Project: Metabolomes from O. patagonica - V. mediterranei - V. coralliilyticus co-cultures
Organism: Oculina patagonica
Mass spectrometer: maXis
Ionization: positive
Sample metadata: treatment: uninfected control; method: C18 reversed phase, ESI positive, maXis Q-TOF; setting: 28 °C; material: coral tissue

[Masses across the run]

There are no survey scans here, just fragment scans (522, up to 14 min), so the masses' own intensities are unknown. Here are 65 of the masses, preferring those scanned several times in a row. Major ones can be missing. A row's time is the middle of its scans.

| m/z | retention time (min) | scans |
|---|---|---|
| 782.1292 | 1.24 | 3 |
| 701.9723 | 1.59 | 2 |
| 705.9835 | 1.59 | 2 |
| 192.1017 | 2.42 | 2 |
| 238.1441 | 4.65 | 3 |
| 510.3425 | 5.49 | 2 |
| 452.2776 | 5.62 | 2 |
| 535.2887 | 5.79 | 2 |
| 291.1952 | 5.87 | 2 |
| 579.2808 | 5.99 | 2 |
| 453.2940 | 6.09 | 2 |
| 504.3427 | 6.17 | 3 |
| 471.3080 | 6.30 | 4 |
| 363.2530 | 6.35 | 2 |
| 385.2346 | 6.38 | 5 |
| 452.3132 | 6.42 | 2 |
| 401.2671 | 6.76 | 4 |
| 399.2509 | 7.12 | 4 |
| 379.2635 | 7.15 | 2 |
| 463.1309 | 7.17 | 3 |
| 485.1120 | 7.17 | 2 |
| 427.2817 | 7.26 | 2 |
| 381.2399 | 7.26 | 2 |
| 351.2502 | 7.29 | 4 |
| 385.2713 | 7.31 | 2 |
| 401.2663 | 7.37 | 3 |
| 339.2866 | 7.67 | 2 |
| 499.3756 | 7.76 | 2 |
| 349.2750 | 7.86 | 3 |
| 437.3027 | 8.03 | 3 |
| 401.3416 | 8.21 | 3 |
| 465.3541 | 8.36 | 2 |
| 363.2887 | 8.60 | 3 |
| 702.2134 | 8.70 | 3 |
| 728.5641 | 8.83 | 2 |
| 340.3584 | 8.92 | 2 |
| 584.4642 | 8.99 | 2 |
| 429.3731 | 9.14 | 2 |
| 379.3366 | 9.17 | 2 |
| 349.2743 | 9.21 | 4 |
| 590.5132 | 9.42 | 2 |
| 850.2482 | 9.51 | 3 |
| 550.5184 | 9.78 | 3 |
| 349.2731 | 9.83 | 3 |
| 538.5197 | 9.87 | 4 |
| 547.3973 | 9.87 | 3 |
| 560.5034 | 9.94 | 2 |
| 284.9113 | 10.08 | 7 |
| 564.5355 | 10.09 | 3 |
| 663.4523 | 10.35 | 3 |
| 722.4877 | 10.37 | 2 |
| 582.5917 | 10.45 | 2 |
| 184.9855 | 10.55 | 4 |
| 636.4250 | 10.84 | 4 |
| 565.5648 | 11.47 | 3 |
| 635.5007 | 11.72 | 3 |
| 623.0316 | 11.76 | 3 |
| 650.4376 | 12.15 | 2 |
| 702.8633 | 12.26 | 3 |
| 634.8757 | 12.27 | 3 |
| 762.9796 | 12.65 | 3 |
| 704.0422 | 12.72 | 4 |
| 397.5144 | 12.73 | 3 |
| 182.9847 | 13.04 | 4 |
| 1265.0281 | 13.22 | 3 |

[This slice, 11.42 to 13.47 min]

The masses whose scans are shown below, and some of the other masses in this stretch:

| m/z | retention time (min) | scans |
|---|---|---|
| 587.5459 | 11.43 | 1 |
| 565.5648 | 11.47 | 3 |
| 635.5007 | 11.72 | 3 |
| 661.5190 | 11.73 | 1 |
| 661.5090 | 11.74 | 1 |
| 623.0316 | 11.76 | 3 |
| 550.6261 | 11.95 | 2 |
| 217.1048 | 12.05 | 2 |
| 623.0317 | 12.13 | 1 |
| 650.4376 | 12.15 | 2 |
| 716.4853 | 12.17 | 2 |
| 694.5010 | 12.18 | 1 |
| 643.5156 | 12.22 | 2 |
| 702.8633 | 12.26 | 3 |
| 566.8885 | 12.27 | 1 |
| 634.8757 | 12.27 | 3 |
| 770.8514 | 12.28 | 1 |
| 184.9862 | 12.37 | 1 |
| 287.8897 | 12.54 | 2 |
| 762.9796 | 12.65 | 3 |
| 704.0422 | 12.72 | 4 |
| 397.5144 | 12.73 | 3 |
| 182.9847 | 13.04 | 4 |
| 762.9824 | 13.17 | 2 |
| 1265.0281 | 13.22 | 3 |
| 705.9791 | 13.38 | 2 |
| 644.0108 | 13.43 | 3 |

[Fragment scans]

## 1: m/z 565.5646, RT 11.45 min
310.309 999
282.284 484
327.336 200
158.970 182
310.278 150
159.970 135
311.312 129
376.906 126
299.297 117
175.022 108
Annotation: Best ion formula, uncertain: C36H73N2O2+. Some main peaks are unassigned, so the spectrum may be mixed.

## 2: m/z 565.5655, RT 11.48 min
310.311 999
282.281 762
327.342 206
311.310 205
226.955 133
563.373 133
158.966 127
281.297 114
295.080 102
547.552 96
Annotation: Best ion formula, uncertain: C36H73N2O2+.
Possible structures for C36H72N2O2 [M+H]+ (probability):
  N-[2-(hexadecanoylamino)ethyl]octadecanamide, CCCCCCCCCCCCCCCCCC(=O)NCCNC(=O)CCCCCCCCCCCCCCC (20%)
  N-[4-(hexadecanoylamino)butyl]hexadecanamide, CCCCCCCCCCCCCCCC(=O)NCCCCNC(=O)CCCCCCCCCCCCCCC (15%)
  other (65%)
Fragment ions:
  m/z 281.297 C18H37N2+
  m/z 282.281 C18H36NO+
  m/z 310.311 C20H40NO+

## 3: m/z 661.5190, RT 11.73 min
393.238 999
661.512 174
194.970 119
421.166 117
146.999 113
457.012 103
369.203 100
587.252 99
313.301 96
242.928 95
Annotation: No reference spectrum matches. Candidate ion formulas, none certain: C37H74O7P+, score 0.15.

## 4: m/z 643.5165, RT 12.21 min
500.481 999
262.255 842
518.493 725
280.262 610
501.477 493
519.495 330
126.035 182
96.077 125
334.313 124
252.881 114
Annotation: Best ion formula, uncertain: C36H72N2O5P+.
Fragment ions:
  m/z 262.255 C18H32N+
  m/z 280.262 C18H34NO+
  m/z 334.313 C22H40NO+
  m/z 500.481 C34H62NO+
  m/z 518.493 C34H64NO2+

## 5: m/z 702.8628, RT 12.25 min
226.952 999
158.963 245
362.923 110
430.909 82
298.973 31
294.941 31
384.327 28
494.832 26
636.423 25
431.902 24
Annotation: Likely salt cluster ion. This scan alone may not settle the call.

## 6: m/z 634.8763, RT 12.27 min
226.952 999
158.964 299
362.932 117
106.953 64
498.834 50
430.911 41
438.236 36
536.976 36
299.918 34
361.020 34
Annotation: Likely salt cluster ion.

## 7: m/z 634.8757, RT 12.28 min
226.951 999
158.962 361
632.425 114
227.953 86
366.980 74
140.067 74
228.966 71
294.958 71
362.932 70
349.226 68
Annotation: Likely salt cluster ion. This scan alone may not settle the call.

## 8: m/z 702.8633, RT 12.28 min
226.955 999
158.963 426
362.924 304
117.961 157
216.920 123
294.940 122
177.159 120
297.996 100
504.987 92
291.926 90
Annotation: Likely salt cluster ion. This scan alone may not settle the call.

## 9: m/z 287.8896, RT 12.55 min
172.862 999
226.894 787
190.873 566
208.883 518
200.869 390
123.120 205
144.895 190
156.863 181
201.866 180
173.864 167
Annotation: Best ion formula, uncertain: C4H5Cl2KNO5S+. Some main peaks are unassigned, so the spectrum may be mixed.

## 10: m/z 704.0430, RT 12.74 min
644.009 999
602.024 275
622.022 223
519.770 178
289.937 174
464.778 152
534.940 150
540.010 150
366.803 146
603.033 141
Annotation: Best formula C19H21ClF3N3O20 as [M+H]+; not identified further.

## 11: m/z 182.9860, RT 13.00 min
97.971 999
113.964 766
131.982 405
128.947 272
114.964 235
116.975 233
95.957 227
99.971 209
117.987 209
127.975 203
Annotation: Likely inorganic or metal-containing ion. This scan alone may not settle the call.

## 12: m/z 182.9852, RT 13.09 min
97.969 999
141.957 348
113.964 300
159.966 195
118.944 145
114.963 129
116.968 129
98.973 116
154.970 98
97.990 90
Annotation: Likely inorganic or metal-containing ion.

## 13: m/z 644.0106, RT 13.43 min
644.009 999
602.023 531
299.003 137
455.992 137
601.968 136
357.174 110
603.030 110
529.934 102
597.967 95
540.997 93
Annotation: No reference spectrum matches. No formula scored well. Neutral losses: C3H6 to 601.968, C2H6O to 597.967.

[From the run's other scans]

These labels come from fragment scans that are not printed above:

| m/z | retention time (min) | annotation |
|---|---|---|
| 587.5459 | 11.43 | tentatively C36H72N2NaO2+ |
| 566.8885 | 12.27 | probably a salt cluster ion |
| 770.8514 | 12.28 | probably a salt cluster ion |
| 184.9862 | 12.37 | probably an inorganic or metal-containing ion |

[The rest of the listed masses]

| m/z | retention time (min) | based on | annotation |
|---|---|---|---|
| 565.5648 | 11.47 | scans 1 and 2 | tentatively C36H73N2O2+ (the spectrum may be mixed) |
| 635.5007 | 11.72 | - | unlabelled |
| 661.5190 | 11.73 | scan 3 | unlabelled |
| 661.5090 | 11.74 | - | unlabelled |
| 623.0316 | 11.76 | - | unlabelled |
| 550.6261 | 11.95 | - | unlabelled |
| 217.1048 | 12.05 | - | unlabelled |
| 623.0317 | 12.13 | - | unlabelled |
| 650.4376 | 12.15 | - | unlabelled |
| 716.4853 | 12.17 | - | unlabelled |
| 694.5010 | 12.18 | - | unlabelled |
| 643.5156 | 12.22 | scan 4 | tentatively C36H72N2O5P+ |
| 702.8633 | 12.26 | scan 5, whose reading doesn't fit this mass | unlabelled |
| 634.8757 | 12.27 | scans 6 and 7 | probably a salt cluster ion |
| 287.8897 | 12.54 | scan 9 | tentatively C4H5Cl2KNO5S+ (the spectrum may be mixed) |
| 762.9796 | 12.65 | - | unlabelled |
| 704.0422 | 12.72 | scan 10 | probably C19H21ClF3N3O20 [M+H]+ |
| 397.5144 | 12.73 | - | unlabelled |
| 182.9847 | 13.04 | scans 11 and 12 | probably an inorganic or metal-containing ion |
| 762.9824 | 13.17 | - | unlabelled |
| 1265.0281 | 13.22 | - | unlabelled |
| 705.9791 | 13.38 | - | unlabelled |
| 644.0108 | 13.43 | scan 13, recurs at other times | unlabelled (perhaps background, or a peak's tail) |